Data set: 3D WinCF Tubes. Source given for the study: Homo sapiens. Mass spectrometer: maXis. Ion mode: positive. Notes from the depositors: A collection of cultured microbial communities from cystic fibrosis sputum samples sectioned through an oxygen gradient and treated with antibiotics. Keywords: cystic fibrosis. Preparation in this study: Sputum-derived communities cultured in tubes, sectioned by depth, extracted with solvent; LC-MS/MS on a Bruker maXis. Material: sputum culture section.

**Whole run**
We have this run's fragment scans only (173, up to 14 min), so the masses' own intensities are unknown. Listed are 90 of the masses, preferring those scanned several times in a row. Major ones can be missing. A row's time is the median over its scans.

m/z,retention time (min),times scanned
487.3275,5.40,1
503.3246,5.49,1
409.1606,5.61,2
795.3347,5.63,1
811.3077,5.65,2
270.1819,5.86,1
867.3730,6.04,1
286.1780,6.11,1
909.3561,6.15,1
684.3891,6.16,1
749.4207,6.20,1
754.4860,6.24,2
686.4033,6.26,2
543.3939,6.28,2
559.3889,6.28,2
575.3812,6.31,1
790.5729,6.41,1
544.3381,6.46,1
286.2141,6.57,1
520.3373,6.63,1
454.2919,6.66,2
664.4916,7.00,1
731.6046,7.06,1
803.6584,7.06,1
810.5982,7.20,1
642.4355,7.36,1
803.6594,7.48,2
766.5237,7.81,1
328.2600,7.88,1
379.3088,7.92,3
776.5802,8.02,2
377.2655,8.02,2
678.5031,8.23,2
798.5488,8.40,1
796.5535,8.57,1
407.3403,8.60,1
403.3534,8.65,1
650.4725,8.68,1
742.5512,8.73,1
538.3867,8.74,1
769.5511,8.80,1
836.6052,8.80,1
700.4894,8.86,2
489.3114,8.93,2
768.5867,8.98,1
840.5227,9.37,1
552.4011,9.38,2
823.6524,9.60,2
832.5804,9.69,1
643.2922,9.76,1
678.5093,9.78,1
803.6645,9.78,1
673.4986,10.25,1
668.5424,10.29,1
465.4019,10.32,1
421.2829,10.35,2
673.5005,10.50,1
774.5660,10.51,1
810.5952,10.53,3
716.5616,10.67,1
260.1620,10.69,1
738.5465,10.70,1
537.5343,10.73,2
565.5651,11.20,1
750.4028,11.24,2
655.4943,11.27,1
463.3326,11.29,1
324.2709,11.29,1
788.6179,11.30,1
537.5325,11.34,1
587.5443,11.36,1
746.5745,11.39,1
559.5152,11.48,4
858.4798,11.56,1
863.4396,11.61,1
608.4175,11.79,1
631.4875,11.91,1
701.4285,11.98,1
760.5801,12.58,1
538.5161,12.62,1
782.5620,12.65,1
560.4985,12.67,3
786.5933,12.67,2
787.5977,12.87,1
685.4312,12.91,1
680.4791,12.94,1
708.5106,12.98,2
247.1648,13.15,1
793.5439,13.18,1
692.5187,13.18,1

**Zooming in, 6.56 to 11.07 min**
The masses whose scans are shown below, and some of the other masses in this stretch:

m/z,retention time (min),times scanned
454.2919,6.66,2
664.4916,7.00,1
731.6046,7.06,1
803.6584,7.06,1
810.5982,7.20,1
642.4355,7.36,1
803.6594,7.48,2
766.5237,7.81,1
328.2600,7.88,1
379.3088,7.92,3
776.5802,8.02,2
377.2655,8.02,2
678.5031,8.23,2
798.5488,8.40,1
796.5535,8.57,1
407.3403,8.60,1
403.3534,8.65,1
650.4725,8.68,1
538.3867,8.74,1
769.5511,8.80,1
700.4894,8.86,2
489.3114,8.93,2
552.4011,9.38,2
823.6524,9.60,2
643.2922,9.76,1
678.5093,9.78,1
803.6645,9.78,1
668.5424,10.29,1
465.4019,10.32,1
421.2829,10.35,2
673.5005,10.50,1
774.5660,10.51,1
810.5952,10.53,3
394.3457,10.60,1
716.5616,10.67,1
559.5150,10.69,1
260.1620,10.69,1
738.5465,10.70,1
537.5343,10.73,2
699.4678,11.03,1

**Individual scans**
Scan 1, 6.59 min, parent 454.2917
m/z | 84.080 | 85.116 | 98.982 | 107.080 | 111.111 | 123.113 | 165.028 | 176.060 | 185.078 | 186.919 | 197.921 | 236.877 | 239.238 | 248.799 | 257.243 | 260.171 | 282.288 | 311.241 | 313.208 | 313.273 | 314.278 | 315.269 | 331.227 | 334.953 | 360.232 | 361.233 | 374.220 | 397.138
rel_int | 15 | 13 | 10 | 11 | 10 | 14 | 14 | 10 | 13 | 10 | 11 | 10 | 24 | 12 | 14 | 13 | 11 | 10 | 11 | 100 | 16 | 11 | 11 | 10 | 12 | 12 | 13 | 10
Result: Lipid: LPE 16:0 (C21H44NO7P, [M+H]+).
Fragment ions:
313.273 = C19H37O3+ loss of C2H8NO4P
239.238 = C16H31O+
84.080 = C5H10N+

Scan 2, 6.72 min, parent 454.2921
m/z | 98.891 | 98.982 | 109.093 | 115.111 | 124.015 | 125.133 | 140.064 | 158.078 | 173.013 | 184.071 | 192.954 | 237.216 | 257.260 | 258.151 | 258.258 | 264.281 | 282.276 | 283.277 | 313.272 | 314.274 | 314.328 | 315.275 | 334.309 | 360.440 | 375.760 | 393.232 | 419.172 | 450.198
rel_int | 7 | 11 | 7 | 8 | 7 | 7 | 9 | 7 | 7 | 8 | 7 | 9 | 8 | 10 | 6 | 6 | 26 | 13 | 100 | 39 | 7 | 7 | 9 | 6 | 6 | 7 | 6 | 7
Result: The ion is C21H45NO7P+. Estimated probability 0.94. Likely class: Glycerophospholipids.
Fragment ions:
313.272 = C19H37O3+ loss of C2H8NO4P
282.276 = C18H36NO+ loss of C3H9O6P
125.133 = C9H17+
124.015 = C2H7NO3P+
115.111 = C7H15O+

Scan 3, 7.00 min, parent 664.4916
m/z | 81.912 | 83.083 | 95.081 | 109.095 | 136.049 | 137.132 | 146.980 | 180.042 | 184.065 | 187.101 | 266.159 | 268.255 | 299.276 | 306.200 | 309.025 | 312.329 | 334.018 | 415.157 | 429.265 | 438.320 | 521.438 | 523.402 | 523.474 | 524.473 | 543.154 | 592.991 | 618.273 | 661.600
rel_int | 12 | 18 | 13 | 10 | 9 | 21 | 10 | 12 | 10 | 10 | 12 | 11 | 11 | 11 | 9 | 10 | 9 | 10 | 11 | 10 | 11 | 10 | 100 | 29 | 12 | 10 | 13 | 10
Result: Probably PE 30:0, C35H70NO8P, as [M+H]+.

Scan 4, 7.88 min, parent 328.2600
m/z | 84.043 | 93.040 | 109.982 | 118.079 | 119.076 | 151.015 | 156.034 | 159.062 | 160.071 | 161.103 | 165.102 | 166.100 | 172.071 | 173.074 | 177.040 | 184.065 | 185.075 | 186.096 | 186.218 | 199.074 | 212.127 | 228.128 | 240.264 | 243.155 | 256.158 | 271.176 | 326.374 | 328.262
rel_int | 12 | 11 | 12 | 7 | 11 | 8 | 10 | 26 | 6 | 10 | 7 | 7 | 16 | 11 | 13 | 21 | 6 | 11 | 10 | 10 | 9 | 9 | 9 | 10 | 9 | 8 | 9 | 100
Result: Best ion formula, uncertain: C22H34NO+. This scan alone may not settle the call. Some main peaks are unassigned, so the spectrum may be mixed.

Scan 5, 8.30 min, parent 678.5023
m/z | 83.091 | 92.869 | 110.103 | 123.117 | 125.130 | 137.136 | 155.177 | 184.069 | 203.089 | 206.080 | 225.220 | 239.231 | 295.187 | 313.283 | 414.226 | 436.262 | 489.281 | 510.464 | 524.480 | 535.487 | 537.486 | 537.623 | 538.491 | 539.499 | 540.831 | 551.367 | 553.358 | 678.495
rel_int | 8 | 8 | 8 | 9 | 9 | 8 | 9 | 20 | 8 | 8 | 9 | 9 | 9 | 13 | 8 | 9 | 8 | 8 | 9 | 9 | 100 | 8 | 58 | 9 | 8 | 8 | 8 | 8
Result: Best ion formula, uncertain: C36H73NO8P+. Estimated probability 0.74. Likely class: Glycerophospholipids.
Fragment ions:
551.367 = C28H56O8P+ loss of C8H17N
539.499 = C34H67O4+ loss of C2H6NO4P
537.486 = C34H65O4+ loss of C2H8NO4P
510.464 = C35H60NO+
414.226 = C17H37NO8P+
295.187 = C17H27O4+
225.220 = C15H29O+
206.080 = C11H12NO3+
123.117 = C9H15+

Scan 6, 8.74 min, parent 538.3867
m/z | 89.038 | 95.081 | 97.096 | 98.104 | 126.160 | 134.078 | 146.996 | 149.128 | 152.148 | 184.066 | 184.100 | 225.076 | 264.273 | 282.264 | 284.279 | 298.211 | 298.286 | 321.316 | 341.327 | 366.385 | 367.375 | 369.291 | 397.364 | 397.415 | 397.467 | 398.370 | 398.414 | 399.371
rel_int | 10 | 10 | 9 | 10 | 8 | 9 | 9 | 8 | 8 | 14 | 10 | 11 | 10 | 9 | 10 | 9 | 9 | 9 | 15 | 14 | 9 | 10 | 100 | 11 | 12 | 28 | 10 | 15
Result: lysophosphatidylethanolamine; LPE 22:0; C27H56NO7P; [M+H]+.
Fragment ions:
397.364 = C25H49O3+ loss of C2H8NO4P
321.316 = C22H41O+
298.211 = C13H33NO4P+
89.038 = C7H5+

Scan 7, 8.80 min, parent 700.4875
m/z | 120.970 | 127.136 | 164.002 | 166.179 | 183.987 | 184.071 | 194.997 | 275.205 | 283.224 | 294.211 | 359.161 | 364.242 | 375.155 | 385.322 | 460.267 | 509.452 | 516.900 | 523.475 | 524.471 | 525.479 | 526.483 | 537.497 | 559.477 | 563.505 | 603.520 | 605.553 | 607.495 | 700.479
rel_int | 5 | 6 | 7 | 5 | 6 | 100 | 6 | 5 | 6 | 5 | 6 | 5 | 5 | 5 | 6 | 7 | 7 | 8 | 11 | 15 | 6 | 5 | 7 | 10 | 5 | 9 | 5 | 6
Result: Level 3: PC 30:3 | C38H70NO8P | [M+H]+.
Fragment ions:
563.505 = C36H67O4+ loss of C2H4NO4P
509.452 = C32H61O4+ loss of C6H10NO4P
283.224 = C17H31O3+

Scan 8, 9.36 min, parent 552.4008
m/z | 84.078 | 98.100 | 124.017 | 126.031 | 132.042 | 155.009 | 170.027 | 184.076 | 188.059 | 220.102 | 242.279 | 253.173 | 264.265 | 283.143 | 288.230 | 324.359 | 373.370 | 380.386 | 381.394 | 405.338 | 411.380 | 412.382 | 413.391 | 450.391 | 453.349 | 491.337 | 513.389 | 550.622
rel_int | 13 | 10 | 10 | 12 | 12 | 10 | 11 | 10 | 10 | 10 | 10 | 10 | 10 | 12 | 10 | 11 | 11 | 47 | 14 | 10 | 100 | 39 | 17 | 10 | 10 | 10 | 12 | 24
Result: Best ion formula, uncertain: C28H59NO7P+. Estimated probability 0.80.
Fragment ions:
513.389 = C26H58O7P+ loss of C2HN
453.349 = C27H50O3P+
450.391 = C28H52NO3+
411.380 = C26H51O3+ loss of C2H8NO4P
405.338 = C26H45O3+
380.386 = C25H50NO+ loss of C3H9O6P
324.359 = C22H46N+
288.230 = C19H30NO+
283.143 = C15H24O3P+
155.009 = C3H8O5P+
126.031 = C2H9NO3P+

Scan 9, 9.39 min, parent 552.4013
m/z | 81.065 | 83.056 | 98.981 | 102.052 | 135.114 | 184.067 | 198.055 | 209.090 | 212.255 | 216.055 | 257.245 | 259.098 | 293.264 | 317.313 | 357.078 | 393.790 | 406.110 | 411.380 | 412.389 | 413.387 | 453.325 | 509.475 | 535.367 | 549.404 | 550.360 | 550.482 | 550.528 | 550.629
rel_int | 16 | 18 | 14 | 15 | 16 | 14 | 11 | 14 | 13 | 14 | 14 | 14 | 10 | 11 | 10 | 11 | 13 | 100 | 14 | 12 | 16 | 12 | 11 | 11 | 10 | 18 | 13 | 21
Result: [M+H]+ of LPE 23:0, C28H58NO7P (rule-based lipid annotation).
Fragment ions:
411.380 = C26H51O3+ loss of C2H8NO4P
257.245 = C16H33O2+

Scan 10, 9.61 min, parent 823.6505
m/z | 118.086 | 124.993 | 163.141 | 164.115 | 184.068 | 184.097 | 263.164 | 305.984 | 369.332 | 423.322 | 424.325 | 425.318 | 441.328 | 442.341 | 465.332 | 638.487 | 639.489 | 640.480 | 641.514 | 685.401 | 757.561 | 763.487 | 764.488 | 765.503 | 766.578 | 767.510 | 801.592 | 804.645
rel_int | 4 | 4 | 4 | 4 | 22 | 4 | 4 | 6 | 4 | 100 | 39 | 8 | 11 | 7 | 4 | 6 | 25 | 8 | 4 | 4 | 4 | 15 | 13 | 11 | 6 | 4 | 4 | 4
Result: Best ion formula, uncertain: C54H88NaO4+. This scan alone may not settle the call. Some main peaks are unassigned, so the spectrum may be mixed.

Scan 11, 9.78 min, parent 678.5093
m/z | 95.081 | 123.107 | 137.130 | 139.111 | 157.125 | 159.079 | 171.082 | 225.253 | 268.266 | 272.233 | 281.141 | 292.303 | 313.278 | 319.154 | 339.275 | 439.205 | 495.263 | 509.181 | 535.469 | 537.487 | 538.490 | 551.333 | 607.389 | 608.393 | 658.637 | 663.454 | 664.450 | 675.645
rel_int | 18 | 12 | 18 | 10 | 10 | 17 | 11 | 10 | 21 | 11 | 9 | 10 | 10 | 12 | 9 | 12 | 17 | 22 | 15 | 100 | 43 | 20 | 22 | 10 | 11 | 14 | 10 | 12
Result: Lipid: PE 31:0 (C36H72NO8P, [M+H]+).
Fragment ions:
537.487 = C34H65O4+ loss of C2H8NO4P
535.469 = C34H63O4+
319.154 = C18H23O5+
159.079 = C11H11O+
139.111 = C9H15O+

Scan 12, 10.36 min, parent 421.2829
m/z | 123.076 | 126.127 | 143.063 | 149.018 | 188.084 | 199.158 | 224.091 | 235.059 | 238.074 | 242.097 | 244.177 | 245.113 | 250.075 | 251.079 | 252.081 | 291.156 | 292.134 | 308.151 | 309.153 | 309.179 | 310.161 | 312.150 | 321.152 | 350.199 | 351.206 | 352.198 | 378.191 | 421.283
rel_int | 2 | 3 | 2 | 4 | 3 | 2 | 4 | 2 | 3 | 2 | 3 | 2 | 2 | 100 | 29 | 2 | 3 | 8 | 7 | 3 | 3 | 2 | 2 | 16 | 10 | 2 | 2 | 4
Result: Ion C27H37N2O2+, likely [M+H]+ of C27H36N2O2; structure open. Estimated probability 0.95. Likely class: Anthracenes.
Chance of each structure for C27H36N2O2 [M+H]+:
CCCCCCCCNc1ccc(NCCCCC)c2c1C(=O)c1ccccc1C2=O (in silico): 12%
1-(2-ethylhexylamino)-4-(pentylamino)anthracene-9,10-dione, CCCCCNc1ccc(NCC(CC)CCCC)c2c1C(=O)c1ccccc1C2=O: 9%
something else: 79%
Fragment ions:
421.283 = precursor
351.206 = C22H27N2O2+ loss of C5H10
251.079 = C15H11N2O2+ loss of C12H26

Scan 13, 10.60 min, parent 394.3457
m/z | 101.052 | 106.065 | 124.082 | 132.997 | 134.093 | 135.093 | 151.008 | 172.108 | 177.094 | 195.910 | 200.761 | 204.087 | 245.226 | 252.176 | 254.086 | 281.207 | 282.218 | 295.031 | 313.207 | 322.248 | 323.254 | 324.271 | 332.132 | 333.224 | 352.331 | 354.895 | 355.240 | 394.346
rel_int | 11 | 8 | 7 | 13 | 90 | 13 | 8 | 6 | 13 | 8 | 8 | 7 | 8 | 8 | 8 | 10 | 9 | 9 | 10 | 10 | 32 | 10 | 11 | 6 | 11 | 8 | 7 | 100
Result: Ion C28H44N+, likely [M+H]+ of C28H43N; structure open. Some main peaks are unassigned, so the spectrum may be mixed.

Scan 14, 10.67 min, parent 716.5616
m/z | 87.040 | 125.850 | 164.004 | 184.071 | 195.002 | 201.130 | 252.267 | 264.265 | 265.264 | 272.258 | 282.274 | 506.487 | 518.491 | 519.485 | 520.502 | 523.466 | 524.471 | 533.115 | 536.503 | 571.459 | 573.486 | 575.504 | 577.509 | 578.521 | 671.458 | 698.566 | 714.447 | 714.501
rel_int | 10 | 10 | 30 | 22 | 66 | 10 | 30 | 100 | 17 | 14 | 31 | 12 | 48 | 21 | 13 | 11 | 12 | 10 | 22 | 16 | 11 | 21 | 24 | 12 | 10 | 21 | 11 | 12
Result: Best ion formula, uncertain: C40H78NO9+. Estimated probability 0.57.
Fragment ions:
575.504 = C37H67O4+
573.486 = C37H65O4+
571.459 = C33H63O7+ loss of C7H15NO2
536.503 = C34H66NO3+ loss of C6H12O6
523.466 = C33H63O4+ loss of C7H15NO5
518.491 = C34H64NO2+ loss of C6H14O7
506.487 = C33H64NO2+
272.258 = C16H34NO2+
252.267 = C17H34N+

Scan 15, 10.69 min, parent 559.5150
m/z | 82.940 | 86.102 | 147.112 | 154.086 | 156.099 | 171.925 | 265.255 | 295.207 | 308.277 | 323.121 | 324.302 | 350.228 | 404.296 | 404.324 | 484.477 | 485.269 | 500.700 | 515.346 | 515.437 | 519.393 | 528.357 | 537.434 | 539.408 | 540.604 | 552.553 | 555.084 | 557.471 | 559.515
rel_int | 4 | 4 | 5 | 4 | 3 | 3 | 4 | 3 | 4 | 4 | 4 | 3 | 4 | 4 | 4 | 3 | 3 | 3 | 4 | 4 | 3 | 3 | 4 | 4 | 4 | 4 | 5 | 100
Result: Best ion formula, uncertain: C34H68N2NaO2+. Another ion of the same compound would help confirm this.

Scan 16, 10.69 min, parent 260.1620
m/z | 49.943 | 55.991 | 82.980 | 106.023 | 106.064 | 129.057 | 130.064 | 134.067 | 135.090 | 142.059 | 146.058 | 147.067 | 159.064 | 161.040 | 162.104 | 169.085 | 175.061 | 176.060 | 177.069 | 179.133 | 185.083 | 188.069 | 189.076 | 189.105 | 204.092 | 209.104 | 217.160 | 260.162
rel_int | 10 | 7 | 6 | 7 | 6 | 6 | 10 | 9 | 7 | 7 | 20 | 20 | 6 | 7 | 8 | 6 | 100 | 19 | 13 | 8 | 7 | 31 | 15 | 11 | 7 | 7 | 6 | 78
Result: [M+H]+ of C16H21NO2; a weak lead is 2-heptyl-3-hydroxy-4(1H)-Quinolone, CCCCCCCc1nc2ccccc2c(O)c1O or something close to it. This scan alone may not settle the call. Estimated probability 0.52.
Chance of each structure for C16H21NO2 [M+H]+:
2-heptyl-3-hydroxy-4(1H)-Quinolone, CCCCCCCc1nc2ccccc2c(O)c1O: 37%
something else: 63%
Fragment ions:
260.162 = precursor
188.069 = C11H10NO2+ loss of C5H12
130.064 = C9H8N+ loss of C7H14O2
106.064 = C7H8N+ loss of C9H14O2

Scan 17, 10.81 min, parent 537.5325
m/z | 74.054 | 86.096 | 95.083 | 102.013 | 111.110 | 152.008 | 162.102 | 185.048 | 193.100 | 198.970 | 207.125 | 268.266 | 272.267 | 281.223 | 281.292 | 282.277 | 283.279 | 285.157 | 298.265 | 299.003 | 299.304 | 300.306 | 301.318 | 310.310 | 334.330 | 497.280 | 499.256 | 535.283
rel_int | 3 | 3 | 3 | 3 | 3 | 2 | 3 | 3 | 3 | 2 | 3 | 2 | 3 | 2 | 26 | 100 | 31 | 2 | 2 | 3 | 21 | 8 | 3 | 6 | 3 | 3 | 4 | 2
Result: [M+H]+ of C34H68N2O2; a weak lead is N-[2-(hexadecanoylamino)ethyl]hexadecanamide, CCCCCCCCCCCCCCCC(=O)NCCNC(=O)CCCCCCCCCCCCCCC or something close to it. Estimated probability 0.64. Likely class: Fatty Acyls.
Fragment ions:
310.310 = C20H40NO+
299.304 = C18H39N2O+
282.277 = C18H36NO+
281.292 = C18H37N2+

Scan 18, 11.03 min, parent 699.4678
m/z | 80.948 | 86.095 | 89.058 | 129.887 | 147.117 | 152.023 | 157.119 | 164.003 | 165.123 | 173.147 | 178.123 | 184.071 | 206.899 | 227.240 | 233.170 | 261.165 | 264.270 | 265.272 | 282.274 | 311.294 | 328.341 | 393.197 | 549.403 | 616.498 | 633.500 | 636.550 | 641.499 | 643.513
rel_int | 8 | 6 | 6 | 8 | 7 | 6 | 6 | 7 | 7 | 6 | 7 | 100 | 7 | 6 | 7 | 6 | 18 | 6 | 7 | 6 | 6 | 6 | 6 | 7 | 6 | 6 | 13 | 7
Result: By mass alone: 147.117 C11H15+, 89.058 C4H9O2+.

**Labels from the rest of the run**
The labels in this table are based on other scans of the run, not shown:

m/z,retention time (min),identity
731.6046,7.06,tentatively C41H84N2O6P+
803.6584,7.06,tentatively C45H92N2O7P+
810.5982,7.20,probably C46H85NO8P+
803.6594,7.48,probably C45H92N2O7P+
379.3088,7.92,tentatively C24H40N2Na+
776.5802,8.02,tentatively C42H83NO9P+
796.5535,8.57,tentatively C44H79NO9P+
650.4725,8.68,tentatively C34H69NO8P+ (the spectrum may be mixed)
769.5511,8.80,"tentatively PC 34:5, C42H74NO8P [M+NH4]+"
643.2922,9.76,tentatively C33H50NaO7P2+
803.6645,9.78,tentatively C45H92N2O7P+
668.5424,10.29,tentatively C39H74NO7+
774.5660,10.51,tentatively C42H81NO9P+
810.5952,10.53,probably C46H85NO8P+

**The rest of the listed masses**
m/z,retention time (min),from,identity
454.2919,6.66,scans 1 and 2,"LPE 16:0, C21H44NO7P [M+H]+"
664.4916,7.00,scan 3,"likely PE 30:0, C35H70NO8P [M+H]+"
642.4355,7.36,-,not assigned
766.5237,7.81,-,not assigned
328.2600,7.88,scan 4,tentatively C22H34NO+ (the spectrum may be mixed)
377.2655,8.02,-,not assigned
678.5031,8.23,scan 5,tentatively C36H73NO8P+
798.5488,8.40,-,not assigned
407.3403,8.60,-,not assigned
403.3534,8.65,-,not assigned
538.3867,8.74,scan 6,"LPE 22:0, C27H56NO7P [M+H]+"
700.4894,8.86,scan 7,"PC 30:3, C38H70NO8P [M+H]+"
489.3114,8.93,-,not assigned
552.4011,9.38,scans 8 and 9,"LPE 23:0, C28H58NO7P [M+H]+"
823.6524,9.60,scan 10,tentatively C54H88NaO4+ (the spectrum may be mixed)
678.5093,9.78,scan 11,"PE 31:0, C36H72NO8P [M+H]+"
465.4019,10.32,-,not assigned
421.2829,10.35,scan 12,probably C27H36N2O2 [M+H]+
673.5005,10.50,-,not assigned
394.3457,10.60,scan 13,probably C28H43N [M+H]+ (the spectrum may be mixed)
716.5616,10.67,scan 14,tentatively C40H78NO9+
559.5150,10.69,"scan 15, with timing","probably [M+Na]+ of the molecule that gives 537.5343 (tentatively N-[2-(hexadecanoylamino)ethyl]hexadecanamide or an isomer), usually a lab contaminant"
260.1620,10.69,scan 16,"tentatively 2-heptyl-3-hydroxy-4(1H)-Quinolone or an isomer, C16H21NO2 [M+H]+"
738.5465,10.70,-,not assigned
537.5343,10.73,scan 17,"tentatively N-[2-(hexadecanoylamino)ethyl]hexadecanamide or an isomer, C34H68N2O2 [M+H]+, usually a lab contaminant"
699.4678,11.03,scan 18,not assigned

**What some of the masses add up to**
- At 10.73 min, 2 masses probably come from one molecule, tentatively N-[2-(hexadecanoylamino)ethyl]hexadecanamide or an isomer (C34H68N2O2), usually a lab contaminant: 537.5343 [M+H]+ and 559.5150 [M+Na]+.